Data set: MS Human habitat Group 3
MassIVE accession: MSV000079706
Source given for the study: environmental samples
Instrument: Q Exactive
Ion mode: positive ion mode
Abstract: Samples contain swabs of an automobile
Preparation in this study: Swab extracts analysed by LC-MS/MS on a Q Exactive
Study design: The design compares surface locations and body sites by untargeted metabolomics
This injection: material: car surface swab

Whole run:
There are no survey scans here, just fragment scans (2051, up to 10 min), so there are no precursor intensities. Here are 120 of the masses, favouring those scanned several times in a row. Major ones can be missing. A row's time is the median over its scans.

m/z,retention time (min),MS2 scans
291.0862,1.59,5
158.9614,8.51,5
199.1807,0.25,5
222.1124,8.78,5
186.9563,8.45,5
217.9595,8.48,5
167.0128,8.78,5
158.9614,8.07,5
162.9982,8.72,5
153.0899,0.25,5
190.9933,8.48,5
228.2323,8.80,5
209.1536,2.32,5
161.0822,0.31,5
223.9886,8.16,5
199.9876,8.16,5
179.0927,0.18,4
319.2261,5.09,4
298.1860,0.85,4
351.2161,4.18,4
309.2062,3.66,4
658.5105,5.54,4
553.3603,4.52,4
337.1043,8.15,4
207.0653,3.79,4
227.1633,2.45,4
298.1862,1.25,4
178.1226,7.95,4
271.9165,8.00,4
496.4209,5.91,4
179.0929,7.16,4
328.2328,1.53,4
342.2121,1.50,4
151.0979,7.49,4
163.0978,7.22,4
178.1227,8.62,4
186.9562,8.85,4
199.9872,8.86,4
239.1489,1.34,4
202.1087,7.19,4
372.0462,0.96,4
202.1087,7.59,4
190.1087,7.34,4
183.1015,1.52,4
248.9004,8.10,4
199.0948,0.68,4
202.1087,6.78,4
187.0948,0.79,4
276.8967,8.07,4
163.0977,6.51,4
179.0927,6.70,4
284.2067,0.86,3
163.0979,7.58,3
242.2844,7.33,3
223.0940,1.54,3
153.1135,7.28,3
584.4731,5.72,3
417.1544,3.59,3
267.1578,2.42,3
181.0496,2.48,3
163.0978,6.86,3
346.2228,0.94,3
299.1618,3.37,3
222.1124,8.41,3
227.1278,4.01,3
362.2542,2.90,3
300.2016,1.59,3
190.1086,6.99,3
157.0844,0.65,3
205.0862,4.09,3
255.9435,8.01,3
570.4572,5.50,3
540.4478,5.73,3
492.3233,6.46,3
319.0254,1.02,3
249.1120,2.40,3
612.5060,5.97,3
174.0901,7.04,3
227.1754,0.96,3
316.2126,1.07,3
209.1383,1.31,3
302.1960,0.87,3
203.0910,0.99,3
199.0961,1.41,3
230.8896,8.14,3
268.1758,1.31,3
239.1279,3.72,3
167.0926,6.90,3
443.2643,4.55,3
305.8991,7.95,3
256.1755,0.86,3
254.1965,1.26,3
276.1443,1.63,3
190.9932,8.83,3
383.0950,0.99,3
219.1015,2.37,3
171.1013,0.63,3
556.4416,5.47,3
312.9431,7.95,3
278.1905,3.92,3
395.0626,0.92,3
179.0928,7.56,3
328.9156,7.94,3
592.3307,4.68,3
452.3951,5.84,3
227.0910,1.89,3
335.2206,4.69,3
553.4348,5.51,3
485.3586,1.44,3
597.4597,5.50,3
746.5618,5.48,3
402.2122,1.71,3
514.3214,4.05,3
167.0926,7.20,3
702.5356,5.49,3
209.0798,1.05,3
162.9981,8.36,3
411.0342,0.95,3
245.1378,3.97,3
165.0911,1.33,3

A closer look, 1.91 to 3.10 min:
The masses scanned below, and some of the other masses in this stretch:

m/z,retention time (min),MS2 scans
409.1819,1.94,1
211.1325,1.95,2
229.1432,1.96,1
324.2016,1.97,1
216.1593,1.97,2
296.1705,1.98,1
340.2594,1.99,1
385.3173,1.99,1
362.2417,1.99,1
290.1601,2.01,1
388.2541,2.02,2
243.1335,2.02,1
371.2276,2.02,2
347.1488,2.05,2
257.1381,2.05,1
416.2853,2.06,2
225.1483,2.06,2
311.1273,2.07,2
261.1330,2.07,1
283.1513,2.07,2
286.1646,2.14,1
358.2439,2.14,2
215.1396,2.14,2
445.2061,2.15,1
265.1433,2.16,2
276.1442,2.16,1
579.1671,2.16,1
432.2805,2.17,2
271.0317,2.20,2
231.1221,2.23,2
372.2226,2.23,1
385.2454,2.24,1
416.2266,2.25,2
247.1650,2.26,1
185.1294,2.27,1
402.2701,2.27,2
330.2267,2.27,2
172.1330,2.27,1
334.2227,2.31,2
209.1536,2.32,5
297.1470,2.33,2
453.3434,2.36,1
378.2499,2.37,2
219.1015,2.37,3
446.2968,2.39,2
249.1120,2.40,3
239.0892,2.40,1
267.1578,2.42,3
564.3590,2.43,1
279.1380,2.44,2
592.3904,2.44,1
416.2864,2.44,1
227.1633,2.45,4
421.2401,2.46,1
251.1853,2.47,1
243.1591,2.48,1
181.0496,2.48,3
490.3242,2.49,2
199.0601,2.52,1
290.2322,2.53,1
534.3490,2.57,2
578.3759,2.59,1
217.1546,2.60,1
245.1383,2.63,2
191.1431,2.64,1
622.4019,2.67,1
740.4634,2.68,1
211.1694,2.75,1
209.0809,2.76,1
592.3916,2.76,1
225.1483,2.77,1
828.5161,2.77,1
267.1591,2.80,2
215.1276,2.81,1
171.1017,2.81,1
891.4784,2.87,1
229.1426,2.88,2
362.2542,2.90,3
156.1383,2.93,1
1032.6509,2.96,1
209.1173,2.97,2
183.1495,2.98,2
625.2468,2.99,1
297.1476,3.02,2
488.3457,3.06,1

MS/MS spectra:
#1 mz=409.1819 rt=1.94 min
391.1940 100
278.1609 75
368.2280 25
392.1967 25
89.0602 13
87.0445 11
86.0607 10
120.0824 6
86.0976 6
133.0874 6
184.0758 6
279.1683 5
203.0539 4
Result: By mass alone: 89.0602 C4H9O2+, 87.0445 C4H7O2+, 86.0607 C4H8NO+.

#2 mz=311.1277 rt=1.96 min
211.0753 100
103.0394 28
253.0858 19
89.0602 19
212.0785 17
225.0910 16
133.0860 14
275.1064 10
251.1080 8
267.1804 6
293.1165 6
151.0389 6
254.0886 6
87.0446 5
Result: Best ion formula, uncertain: C19H19O4+. This spectrum alone may not be enough to confirm it. (p = 0.64).
Fragment ions: 293.1165 C19H17O3+ (H2O lost); 275.1064 C19H15O2+ (2 H2O lost); 253.0858 C16H13O3+ (C3H6O lost); 251.1080 C17H15O2+ (C2H4O2 lost); 225.0910 C15H13O2+ (C4H6O2 lost); 211.0753 C14H11O2+; 151.0389 C8H7O3+; 103.0394 C4H7O3+; 87.0446 C4H7O2+

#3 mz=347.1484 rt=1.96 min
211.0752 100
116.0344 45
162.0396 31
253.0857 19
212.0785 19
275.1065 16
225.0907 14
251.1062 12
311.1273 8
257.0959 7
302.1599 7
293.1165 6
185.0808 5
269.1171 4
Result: [M+H]+ of C19H22O6; a weak lead is Oc1ccc2cc1-c1cc(ccc1O)CC(O)C(O)CC(O)C(O)C2 or something close to it. (p = 0.50).
Chance of each structure for C19H22O6 [M+H]+: Oc1ccc2cc1-c1cc(ccc1O)CC(O)C(O)CC(O)C(O)C2 (35%); Oc1ccc2cc1-c1cc(ccc1O)CC(O)C(O)C(O)CC(O)C2 (11%); none of these (54%)
Fragment ions: 311.1273 C19H19O4+ (2 H2O lost); 293.1165 C19H17O3+ (3 H2O lost); 275.1065 C19H15O2+; 269.1171 C17H17O3+ (C2H6O3 lost); 257.0959 C19H13O+; 253.0857 C16H13O3+; 251.1062 C17H15O2+; 225.0907 C15H13O2+; 211.0752 C14H11O2+; 185.0808 C9H13O4+

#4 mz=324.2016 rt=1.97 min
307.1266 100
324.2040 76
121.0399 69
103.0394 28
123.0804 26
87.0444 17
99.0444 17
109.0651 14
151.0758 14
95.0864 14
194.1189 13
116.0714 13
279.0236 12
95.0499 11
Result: By mass alone: 116.0714 C5H10NO2+, 109.0651 C7H9O+, 103.0394 C4H7O3+, 99.0444 C5H7O2+, 95.0864 C7H11+, 95.0499 C6H7O+, 87.0444 C4H7O2+.

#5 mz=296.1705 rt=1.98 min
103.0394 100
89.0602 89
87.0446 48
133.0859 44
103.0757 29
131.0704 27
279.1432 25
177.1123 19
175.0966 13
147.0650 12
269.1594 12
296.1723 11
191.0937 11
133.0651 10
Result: Likely formula C12H22O7 ([M+NH4]+, ion C12H26NO7+). (p = 0.95).
Chance of each structure for C12H22O7 [M+NH4]+: 1,4,7,10,13,16-hexaoxacyclooctadecan-2-one, O=C1COCCOCCOCCOCCOCCO1 (49%); none of these (51%)
Fragment ions: 296.1723 C12H26NO7+ (precursor); 279.1432 C12H23O7+ (NH3 lost); 269.1594 C11H25O7+ (HCN lost); 191.0937 C11H13NO2+•; 175.0966 C8H15O4+; 147.0650 C6H11O4+; 133.0651 C9H9O+; 131.0704 C6H11O3+; 103.0757 C5H11O2+; 103.0394 C4H7O3+; 89.0602 C4H9O2+; 87.0446 C4H7O2+

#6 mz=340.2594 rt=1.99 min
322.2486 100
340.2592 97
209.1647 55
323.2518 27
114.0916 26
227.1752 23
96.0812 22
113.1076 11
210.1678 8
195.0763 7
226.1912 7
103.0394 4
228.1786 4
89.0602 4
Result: The ion is C18H34N3O3+. (p = 1.00).
Fragment ions: 340.2592 C18H34N3O3+ (precursor); 322.2486 C18H32N3O2+ (H2O lost); 227.1752 C12H23N2O2+; 226.1912 C12H24N3O+; 209.1647 C12H21N2O+; 114.0916 C6H12NO+; 113.1076 C6H13N2+; 103.0394 C4H7O3+; 96.0812 C6H10N+

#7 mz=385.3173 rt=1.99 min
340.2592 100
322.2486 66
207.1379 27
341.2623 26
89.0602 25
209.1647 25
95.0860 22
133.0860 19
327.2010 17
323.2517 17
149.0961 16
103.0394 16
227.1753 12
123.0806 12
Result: Losses from the precursor: C2H7N to 340.2592. By mass alone: 103.0394 C4H7O3+, 95.0860 C7H11+, 89.0602 C4H9O2+. Possible markers: 89.0602 (polyethylene glycol unit).

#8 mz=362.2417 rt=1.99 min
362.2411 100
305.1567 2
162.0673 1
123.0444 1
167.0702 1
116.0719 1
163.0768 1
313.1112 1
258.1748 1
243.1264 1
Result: The ion is C18H33N3NaO3+. This ion alone may not settle the call.

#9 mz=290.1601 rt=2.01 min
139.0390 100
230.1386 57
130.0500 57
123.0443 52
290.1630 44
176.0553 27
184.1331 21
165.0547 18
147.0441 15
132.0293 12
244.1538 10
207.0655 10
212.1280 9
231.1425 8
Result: Likely formula C13H23NO6 ([M+H]+, ion C13H24NO6+). (p = 0.96).
Fragment ions: 290.1630 C13H24NO6+ (precursor); 244.1538 C12H22NO4+ (CH2O2 lost); 230.1386 C11H20NO4+ (C2H4O2 lost); 212.1280 C11H18NO3+ (C2H6O3 lost); 184.1331 C10H18NO2+; 176.0553 C6H10NO5+; 147.0441 C9H7O2+; 139.0390 C7H7O3+; 132.0293 C4H6NO4+; 130.0500 C5H8NO3+; 123.0443 C7H7O2+

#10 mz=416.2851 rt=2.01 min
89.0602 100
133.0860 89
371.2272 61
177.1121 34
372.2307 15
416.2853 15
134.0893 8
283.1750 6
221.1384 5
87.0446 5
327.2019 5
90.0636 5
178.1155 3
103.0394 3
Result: Likely formula C18H38O9 ([M+NH4]+, ion C18H42NO9+). (p = 0.84). Likely class: Organooxygen compounds.
Chance of each structure for C18H38O9 [M+NH4]+: 3,6,9,12,15,18,21,24-octaoxahexacosan-1-ol, CCOCCOCCOCCOCCOCCOCCOCCOCCO (41%); none of these (59%)
Fragment ions: 416.2853 C18H42NO9+ (precursor); 371.2272 C16H35O9+ (C2H7N lost); 327.2019 C14H31O8+ (C4H11NO lost); 283.1750 C12H27O7+; 221.1384 C10H21O5+; 89.0602 C4H9O2+; 87.0446 C4H7O2+

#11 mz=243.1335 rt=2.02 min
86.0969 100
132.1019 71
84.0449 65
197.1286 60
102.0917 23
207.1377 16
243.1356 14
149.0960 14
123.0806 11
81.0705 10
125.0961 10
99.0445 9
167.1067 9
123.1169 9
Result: Likely formula C11H18N2O4 ([M+H]+, ion C11H19N2O4+). (p = 0.92). Likely class: Carboxylic acids and derivatives.
Chance of each structure for C11H18N2O4 [M+H]+: Pyroglutamylleucine, CC(C)CC(NC(=O)C1CCC(=O)N1)C(=O)O (13%); CC(C)CC1NC(=O)C(CCC(=O)O)NC1=O (3%); none of these (84%)
Fragment ions: 243.1356 C11H19N2O4+ (precursor); 197.1286 C10H17N2O2+ (CH2O2 lost); 167.1067 C10H15O2+ (CH4N2O2 lost); 149.0960 C10H13O+ (CH6N2O3 lost); 132.1019 C6H14NO2+; 125.0961 C8H13O+; 123.1169 C9H15+; 123.0806 C8H11O+; 102.0917 C5H12NO+; 99.0445 C5H7O2+; 86.0969 C5H12N+; 84.0449 C4H6NO+; 81.0705 C6H9+

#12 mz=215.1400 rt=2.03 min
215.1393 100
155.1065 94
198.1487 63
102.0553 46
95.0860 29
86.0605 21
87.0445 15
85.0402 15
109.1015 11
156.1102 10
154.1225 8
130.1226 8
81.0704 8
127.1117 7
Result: [M+H]+ of C10H18N2O3; a weak lead is Dethiobiotin, CC1NC(=O)NC1CCCCCC(=O)O or something close to it. (p = 0.53).
Chance of each structure for C10H18N2O3 [M+H]+: Dethiobiotin, CC1NC(=O)NC1CCCCCC(=O)O (30%); none of these (70%)
Fragment ions: 215.1393 C10H19N2O3+ (precursor); 155.1065 C9H15O2+ (CH4N2O lost); 154.1225 C9H16NO+ (CH3NO2 lost); 130.1226 C7H16NO+ (C3H3NO2 lost); 127.1117 C8H15O+ (C2H4N2O2 lost); 109.1015 C8H13+; 102.0553 C4H8NO2+; 95.0860 C7H11+; 87.0445 C4H7O2+; 86.0605 C4H8NO+; 85.0402 C3H5N2O+; 81.0704 C6H9+

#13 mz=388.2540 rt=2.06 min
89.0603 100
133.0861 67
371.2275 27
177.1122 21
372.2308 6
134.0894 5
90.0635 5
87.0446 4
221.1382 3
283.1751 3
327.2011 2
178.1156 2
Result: Octaethylene glycol, OCCOCCOCCOCCOCCOCCOCCOCCO; C16H34O9, [M+NH4]+. No standard was run. (p = 0.90). Likely class: Organooxygen compounds.
Chance of each structure for C16H34O9 [M+NH4]+: Octaethylene glycol, OCCOCCOCCOCCOCCOCCOCCOCCO (90%); none of these (10%)
Fragment ions: 371.2275 C16H35O9+ (NH3 lost); 89.0603 C4H9O2+ (piece *CCOCCO); 87.0446 C4H7O2+

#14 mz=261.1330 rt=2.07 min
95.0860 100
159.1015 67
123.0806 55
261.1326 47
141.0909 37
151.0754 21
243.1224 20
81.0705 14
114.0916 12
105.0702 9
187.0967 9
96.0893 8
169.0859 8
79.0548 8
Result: Best ion formula, uncertain: C12H21O6+. (p = 0.63).
Fragment ions: 261.1326 C12H21O6+ (precursor); 243.1224 C12H19O5+ (H2O lost); 187.0967 C9H15O4+ (C3H6O2 lost); 169.0859 C9H13O3+ (C3H8O3 lost); 159.1015 C8H15O3+; 151.0754 C9H11O2+; 141.0909 C8H13O2+; 123.0806 C8H11O+; 105.0702 C8H9+; 95.0860 C7H11+; 81.0705 C6H9+; 79.0548 C6H7+

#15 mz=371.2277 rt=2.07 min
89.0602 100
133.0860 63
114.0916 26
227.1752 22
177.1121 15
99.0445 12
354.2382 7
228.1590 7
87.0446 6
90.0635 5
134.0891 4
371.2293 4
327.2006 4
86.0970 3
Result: Comes out with scan 13, and the two masses fit one molecule, C16H34O9, as [M+NH4]+ there and [M+H]+ here. [M+H]+ of C16H34O9, probably Octaethylene glycol, OCCOCCOCCOCCOCCOCCOCCOCCO. (p = 0.88). Likely class: Organooxygen compounds.
Chance of each structure for C16H34O9 [M+H]+: Octaethylene glycol, OCCOCCOCCOCCOCCOCCOCCOCCO (88%); none of these (12%)
Fragment ions: 371.2293 C16H35O9+ (precursor); 99.0445 C5H7O2+; 89.0602 C4H9O2+ (piece *CCOCCO); 87.0446 C4H7O2+

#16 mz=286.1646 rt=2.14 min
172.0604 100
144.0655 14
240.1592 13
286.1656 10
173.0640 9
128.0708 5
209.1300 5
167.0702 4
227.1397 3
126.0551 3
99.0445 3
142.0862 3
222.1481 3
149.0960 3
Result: Likely formula C14H23NO5 ([M+H]+, ion C14H24NO5+). (p = 0.92). Likely class: Carboxylic acids and derivatives.
Fragment ions: 286.1656 C14H24NO5+ (precursor); 240.1592 C13H22NO3+ (CH2O2 lost); 172.0604 C7H10NO4+; 167.0702 C9H11O3+; 144.0655 C6H10NO3+; 128.0708 C6H10NO2+

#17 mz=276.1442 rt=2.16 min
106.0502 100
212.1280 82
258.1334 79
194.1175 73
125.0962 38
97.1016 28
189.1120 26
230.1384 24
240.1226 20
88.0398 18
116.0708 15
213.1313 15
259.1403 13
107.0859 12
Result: Likely formula C12H21NO6 ([M+H]+, ion C12H22NO6+). (p = 0.99).
Chance of each structure for C12H21NO6 [M+H]+: O=C(O)CCCCCCCC(=O)NC(CO)C(=O)O (in silico) (16%); none of these (84%)
Fragment ions: 258.1334 C12H20NO5+ (H2O lost); 240.1226 C12H18NO4+ (2 H2O lost); 230.1384 C11H20NO4+ (CH2O2 lost); 212.1280 C11H18NO3+ (CH2O2 + H2O lost); 194.1175 C11H16NO2+; 189.1120 C9H17O4+ (C3H5NO2 lost); 125.0962 C8H13O+; 116.0708 C5H10NO2+; 107.0859 C8H11+; 106.0502 C3H8NO3+; 97.1016 C7H13+; 88.0398 C3H6NO2+

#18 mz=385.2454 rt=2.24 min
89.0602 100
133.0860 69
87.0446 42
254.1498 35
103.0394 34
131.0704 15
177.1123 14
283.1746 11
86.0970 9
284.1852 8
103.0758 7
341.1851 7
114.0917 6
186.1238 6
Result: Likely formula C17H36O9 ([M+H]+, ion C17H37O9+). A better scan would help confirm this. (p = 0.77).
Chance of each structure for C17H36O9 [M+H]+: COCCOCCOCCOCCOCCOCCOCCOCCO (46%); none of these (54%)
Fragment ions: 283.1746 C12H27O7+; 131.0704 C6H11O3+; 103.0758 C5H11O2+; 103.0394 C4H7O3+; 89.0602 C4H9O2+; 87.0446 C4H7O2+

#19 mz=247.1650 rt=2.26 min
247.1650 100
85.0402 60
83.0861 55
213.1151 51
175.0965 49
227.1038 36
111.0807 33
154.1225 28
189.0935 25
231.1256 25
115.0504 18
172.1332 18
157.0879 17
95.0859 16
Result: Losses from the precursor: C2H5NO2 to 172.1332. By mass alone: 115.0504 C4H7N2O2+, 111.0807 C7H11O+, 95.0859 C7H11+, 85.0402 C3H5N2O+, 83.0861 C6H11+.

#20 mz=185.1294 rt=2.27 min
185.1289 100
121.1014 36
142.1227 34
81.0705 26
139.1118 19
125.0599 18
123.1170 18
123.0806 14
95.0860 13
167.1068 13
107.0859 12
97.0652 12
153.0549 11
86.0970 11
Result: Best ion formula, uncertain: C9H17N2O2+. A better scan would help confirm this. (p = 0.87).
Fragment ions: 185.1289 C9H17N2O2+ (precursor); 142.1227 C8H16NO+ (HNCO lost); 125.0599 C7H9O2+ (C2H8N2 lost); 123.0806 C8H11O+ (CH6N2O lost); 107.0859 C8H11+ (CH6N2O2 lost); 97.0652 C6H9O+ (C3H8N2O lost); 95.0860 C7H11+ (C2H6N2O2 lost); 86.0970 C5H12N+ (C4H5NO2 lost); 81.0705 C6H9+

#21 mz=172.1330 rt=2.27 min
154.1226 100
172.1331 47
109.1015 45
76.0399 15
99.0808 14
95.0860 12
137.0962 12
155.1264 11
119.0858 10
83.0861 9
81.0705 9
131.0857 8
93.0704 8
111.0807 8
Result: The ion is C9H18NO2+. (p = 1.00).
Fragment ions: 172.1331 C9H18NO2+ (precursor); 154.1226 C9H16NO+ (H2O lost); 137.0962 C9H13O+ (H2O + NH3 lost); 119.0858 C9H11+ (2 H2O + NH3 lost); 111.0807 C7H11O+ (C2H7NO lost); 109.1015 C8H13+ (CH5NO2 lost); 99.0808 C6H11O+ (C3H7NO lost); 95.0860 C7H11+ (C2H7NO2 lost); 93.0704 C7H9+; 83.0861 C6H11+ (C3H7NO2 lost); 81.0705 C6H9+ (C3H9NO2 lost); 76.0399 C2H6NO2+ (C7H12 lost)

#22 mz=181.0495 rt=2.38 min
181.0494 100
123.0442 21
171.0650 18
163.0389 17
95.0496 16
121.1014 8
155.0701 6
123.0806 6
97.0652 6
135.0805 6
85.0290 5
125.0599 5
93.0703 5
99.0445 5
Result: The ion is C9H9O4+. May be an in-source fragment. (p = 1.00).
Fragment ions: 181.0494 C9H9O4+ (precursor); 163.0389 C9H7O3+ (H2O lost); 125.0599 C7H9O2+ (C2O2 lost); 123.0442 C7H7O2+ (C2H2O2 lost); 99.0445 C5H7O2+ (C4H2O2 lost); 97.0652 C6H9O+ (C3O3 lost); 95.0496 C6H7O+ (C3H2O3 lost); 93.0703 C7H9+ (C2O4 lost); 85.0290 C4H5O2+ (C5H4O2 lost)

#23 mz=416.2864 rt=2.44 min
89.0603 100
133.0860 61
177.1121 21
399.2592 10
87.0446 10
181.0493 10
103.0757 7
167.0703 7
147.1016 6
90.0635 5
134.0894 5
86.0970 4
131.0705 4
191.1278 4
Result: Likely formula C18H38O9 ([M+NH4]+, ion C18H42NO9+). (p = 0.97). Likely class: Organooxygen compounds.
Chance of each structure for C18H38O9 [M+NH4]+: CC(O)COC(C)COCCOCCOCCOCCOCCOCCO (in silico) (13%); COCCOCCOCCOCCOCCOCCOCCOCCCO (5%); COCCOCCOCCOCCOCCOCCOCCOCCOC (5%); CC(CO)OCC(C)OCCOCCOCCOCCOCCOCCO (in silico) (3%); none of these (74%)
Fragment ions: 399.2592 C18H39O9+ (NH3 lost); 181.0493 C9H9O4+; 167.0703 C9H11O3+; 147.1016 C7H15O3+; 131.0705 C6H11O3+; 103.0757 C5H11O2+; 89.0603 C4H9O2+; 87.0446 C4H7O2+

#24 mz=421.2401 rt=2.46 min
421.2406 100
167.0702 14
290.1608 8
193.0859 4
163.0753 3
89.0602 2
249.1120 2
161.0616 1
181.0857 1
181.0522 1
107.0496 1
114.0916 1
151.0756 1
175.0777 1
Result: Likely formula C18H38O9 ([M+Na]+, ion C18H38NaO9+). (p = 0.92). Likely class: Organooxygen compounds. This ion alone may not settle the call.
Fragment ions: 421.2406 C18H38NaO9+ (precursor); 193.0859 C11H13O3+; 181.0857 C10H13O3+; 167.0702 C9H11O3+; 163.0753 C10H11O2+; 151.0756 C9H11O2+; 107.0496 C7H7O+; 89.0602 C4H9O2+

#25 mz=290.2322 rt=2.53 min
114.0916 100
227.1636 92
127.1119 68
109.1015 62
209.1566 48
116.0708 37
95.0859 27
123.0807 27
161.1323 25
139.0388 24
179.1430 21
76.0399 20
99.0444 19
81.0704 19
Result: The ion is C15H32NO4+. (p = 0.96).
Fragment ions: 227.1636 C13H23O3+; 179.1430 C12H19O+; 161.1323 C12H17+; 127.1119 C8H15O+; 123.0807 C8H11O+; 109.1015 C8H13+; 99.0444 C5H7O2+; 95.0859 C7H11+; 81.0704 C6H9+

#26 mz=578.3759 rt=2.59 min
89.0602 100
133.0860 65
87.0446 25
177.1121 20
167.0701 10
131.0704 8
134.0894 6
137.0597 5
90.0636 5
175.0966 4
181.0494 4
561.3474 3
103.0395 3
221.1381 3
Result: Likely formula C25H52O13 ([M+NH4]+, ion C25H56NO13+). (p = 0.99). Likely class: Organooxygen compounds.
Fragment ions: 175.0966 C8H15O4+; 167.0701 C9H11O3+; 137.0597 C8H9O2+; 131.0704 C6H11O3+; 89.0602 C4H9O2+; 87.0446 C4H7O2+

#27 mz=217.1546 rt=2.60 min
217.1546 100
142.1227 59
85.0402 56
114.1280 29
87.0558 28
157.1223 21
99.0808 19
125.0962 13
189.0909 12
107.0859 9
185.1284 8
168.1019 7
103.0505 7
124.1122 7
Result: Best ion formula, uncertain: C10H21N2O3+. (p = 0.81).
Fragment ions: 217.1546 C10H21N2O3+ (precursor); 185.1284 C9H17N2O2+ (CH4O lost); 168.1019 C9H14NO2+; 157.1223 C9H17O2+ (CH4N2O lost); 142.1227 C8H16NO+ (C2H5NO2 lost); 125.0962 C8H13O+ (C2H8N2O2 lost); 124.1122 C8H14N+ (C2H7NO3 lost); 114.1280 C7H16N+; 107.0859 C8H11+; 103.0505 C3H7N2O2+; 99.0808 C6H11O+; 87.0558 C3H7N2O+; 85.0402 C3H5N2O+

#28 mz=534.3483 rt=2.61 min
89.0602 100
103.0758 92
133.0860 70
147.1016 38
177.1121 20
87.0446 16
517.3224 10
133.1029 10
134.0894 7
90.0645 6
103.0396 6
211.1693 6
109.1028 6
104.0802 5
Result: Likely formula C23H48O12 ([M+NH4]+, ion C23H52NO12+). (p = 1.00). Likely class: Organooxygen compounds.
Chance of each structure for C23H48O12 [M+NH4]+: COCCOCCOCCOCCOCCOCCOCCOCCOCCOCCOCCO (47%); none of these (53%)
Fragment ions: 517.3224 C23H49O12+ (NH3 lost); 211.1693 C13H23O2+; 147.1016 C7H15O3+; 103.0758 C5H11O2+; 103.0396 C4H7O3+; 89.0602 C4H9O2+; 87.0446 C4H7O2+

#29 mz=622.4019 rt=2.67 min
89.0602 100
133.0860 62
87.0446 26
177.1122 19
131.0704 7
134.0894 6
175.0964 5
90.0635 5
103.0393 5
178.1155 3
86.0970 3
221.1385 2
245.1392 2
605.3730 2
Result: Likely formula C27H56O14 ([M+NH4]+, ion C27H60NO14+). (p = 0.94).
Fragment ions: 175.0964 C8H15O4+; 131.0704 C6H11O3+; 103.0393 C4H7O3+; 89.0602 C4H9O2+; 87.0446 C4H7O2+

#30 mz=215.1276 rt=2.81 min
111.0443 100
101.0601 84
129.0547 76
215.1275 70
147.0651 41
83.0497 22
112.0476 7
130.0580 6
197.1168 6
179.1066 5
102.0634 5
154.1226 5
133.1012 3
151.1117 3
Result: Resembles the [M+H]+ spectrum of adipic acid (O=C(O)CCCCC(=O)O, m/z 147.0652); the precursor differs by +C5H8. That gives C11H18O4 ([M+H]+). The link is tentative.
Fragment ions: 215.1275 C11H19O4+ (precursor); 197.1168 C11H17O3+ (H2O lost); 179.1066 C11H15O2+ (2 H2O lost); 151.1117 C10H15O+ (CH2O2 + H2O lost); 147.0651 C6H11O4+ (C5H8 lost); 129.0547 C6H9O3+ (C5H10O lost); 111.0443 C6H7O2+; 101.0601 C5H9O2+; 83.0497 C5H7O+

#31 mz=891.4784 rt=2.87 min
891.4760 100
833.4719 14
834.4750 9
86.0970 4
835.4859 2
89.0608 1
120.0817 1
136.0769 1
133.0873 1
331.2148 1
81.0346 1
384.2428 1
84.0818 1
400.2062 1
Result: By mass alone: 120.0817 C8H10N+, 86.0970 C5H12N+. Possible markers: 86.0970 (leucine or isoleucine immonium).

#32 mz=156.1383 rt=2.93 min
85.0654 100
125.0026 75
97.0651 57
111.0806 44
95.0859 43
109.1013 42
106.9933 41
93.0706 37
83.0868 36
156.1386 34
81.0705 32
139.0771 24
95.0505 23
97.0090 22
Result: The ion is C9H18NO+. (p = 1.00).
Fragment ions: 156.1386 C9H18NO+ (precursor); 111.0806 C7H11O+ (C2H7N lost); 109.1013 C8H13+ (CH5NO lost); 97.0651 C6H9O+ (C3H9N lost); 95.0859 C7H11+ (C2H7NO lost); 93.0706 C7H9+; 85.0654 C5H9O+ (C4H9N lost); 81.0705 C6H9+ (C3H9NO lost)

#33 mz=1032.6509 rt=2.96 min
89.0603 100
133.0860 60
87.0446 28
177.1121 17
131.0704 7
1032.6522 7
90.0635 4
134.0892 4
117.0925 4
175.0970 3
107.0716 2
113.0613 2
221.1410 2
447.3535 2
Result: By mass alone: 89.0603 C4H9O2+, 87.0446 C4H7O2+. Possible markers: 89.0603 (polyethylene glycol unit).

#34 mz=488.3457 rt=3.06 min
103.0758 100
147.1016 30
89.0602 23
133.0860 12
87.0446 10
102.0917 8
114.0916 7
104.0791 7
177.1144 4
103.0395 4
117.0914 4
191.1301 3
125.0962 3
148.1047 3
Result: Likely formula C22H46O10 ([M+NH4]+, ion C22H50NO10+). (p = 0.91). Likely class: Organooxygen compounds.
Chance of each structure for C22H46O10 [M+NH4]+: CCCOCCOCCOCCOCCOCCOCCOCCOCCOCCOC (49%); COCCOCCOCCOCCOCCOCCOCCOCCOCCOC(C)C (14%); none of these (37%)
Fragment ions: 147.1016 C7H15O3+; 103.0758 C5H11O2+; 89.0602 C4H9O2+; 87.0446 C4H7O2+

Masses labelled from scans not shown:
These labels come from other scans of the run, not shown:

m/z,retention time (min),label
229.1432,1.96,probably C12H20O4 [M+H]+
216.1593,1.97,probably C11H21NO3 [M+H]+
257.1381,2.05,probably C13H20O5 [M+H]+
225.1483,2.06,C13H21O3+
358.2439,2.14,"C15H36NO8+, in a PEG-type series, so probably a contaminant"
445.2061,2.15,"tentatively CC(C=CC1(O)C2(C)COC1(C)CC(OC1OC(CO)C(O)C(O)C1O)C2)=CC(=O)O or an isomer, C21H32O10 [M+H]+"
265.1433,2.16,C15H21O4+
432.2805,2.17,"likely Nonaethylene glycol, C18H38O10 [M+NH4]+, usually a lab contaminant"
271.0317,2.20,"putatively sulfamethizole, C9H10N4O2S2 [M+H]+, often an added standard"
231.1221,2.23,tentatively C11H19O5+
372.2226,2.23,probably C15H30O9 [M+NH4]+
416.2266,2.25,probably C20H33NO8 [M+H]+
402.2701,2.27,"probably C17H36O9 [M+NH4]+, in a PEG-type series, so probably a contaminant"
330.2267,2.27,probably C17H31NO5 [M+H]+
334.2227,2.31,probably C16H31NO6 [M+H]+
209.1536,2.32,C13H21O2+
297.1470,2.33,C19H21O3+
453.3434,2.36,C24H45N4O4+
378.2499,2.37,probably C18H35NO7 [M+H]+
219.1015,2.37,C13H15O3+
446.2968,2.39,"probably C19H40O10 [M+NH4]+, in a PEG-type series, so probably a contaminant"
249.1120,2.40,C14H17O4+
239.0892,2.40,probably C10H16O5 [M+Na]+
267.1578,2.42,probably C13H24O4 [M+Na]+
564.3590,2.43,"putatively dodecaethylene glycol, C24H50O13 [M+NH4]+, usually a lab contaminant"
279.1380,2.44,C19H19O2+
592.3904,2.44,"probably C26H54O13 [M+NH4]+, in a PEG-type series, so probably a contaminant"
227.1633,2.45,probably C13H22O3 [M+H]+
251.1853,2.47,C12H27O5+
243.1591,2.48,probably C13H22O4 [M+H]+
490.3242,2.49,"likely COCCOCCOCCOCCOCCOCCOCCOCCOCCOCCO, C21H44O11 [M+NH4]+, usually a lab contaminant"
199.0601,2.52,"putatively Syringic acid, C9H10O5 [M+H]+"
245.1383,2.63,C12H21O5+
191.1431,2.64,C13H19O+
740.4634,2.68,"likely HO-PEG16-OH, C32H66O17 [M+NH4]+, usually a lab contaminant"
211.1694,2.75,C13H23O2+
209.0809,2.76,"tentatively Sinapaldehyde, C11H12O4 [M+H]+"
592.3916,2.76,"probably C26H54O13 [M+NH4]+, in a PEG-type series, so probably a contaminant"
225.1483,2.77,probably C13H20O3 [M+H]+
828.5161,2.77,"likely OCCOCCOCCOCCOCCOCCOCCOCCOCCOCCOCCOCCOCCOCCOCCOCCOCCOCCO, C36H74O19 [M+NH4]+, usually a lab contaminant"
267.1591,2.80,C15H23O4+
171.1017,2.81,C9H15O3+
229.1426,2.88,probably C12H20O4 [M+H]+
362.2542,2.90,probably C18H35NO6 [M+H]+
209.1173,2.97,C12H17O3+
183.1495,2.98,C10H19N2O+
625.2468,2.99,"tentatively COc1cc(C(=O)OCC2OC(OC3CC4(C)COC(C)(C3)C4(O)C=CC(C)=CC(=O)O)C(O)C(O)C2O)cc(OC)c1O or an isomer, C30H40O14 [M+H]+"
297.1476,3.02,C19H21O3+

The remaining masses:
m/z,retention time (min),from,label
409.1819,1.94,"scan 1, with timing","probably [M+K]+ of the molecule that gives 371.2276 (likely Octaethylene glycol), usually a lab contaminant"
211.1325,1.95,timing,probably [M+H-H2O]+ of the molecule that gives 229.1432 (C12H20O4)
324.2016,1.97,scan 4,unknown
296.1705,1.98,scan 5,probably C12H22O7 [M+NH4]+
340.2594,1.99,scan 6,C18H34N3O3+
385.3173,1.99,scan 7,unknown
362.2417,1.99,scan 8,probably C18H33N3NaO3+
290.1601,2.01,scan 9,probably C13H23NO6 [M+H]+
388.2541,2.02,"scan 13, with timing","probably [M+NH4]+ of the molecule that gives 371.2276 (likely Octaethylene glycol), usually a lab contaminant"
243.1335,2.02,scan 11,probably C11H18N2O4 [M+H]+
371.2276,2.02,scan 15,"likely Octaethylene glycol, C16H34O9 [M+H]+, usually a lab contaminant"
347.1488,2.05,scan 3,"tentatively Oc1ccc2cc1-c1cc(ccc1O)CC(O)C(O)CC(O)C(O)C2 or an isomer, C19H22O6 [M+H]+"
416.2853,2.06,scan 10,"probably C18H38O9 [M+NH4]+, in a PEG-type series, so probably a contaminant"
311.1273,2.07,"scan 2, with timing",probably [M+H-2H2O]+ of the molecule that gives 347.1488 (tentatively Oc1ccc2cc1-c1cc(ccc1O)CC(O)C(O)CC(O)C(O)C2 or an isomer)
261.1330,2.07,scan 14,tentatively C12H21O6+
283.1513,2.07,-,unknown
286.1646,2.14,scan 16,probably C14H23NO5 [M+H]+
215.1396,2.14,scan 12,"tentatively Dethiobiotin or an isomer, C10H18N2O3 [M+H]+"
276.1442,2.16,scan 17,probably C12H21NO6 [M+H]+
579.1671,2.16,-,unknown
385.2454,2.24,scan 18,probably C17H36O9 [M+H]+
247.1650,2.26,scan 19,unknown
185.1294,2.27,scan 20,tentatively C9H17N2O2+
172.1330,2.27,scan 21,C9H18NO2+
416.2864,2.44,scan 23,"probably C18H38O9 [M+NH4]+, in a PEG-type series, so probably a contaminant"
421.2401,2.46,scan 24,probably C18H38O9 [M+Na]+
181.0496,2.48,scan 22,C9H9O4+
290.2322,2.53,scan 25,C15H32NO4+
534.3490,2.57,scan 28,"probably C23H48O12 [M+NH4]+, in a PEG-type series, so probably a contaminant"
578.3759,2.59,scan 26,"probably C25H52O13 [M+NH4]+, in a PEG-type series, so probably a contaminant"
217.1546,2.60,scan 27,tentatively C10H21N2O3+
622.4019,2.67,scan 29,"probably C27H56O14 [M+NH4]+, in a PEG-type series, so probably a contaminant"
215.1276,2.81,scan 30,probably C11H18O4 [M+H]+
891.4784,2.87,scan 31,unknown
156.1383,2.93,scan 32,C9H18NO+
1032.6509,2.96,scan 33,unknown
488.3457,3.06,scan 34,probably C22H46O10 [M+NH4]+

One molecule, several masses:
- At 1.96 min, 2 masses probably come from one molecule, C12H20O4: 229.1432 [M+H]+ and 211.1325 [M+H-H2O]+.
- At 2.02 min, 3 masses probably come from one molecule, likely Octaethylene glycol (C16H34O9), usually a lab contaminant: 371.2276 [M+H]+, 388.2541 [M+NH4]+ and 409.1819 [M+K]+.
- At 2.05 min, 2 masses probably come from one molecule, tentatively Oc1ccc2cc1-c1cc(ccc1O)CC(O)C(O)CC(O)C(O)C2 or an isomer (C19H22O6): 347.1488 [M+H]+ and 311.1273 [M+H-2H2O]+.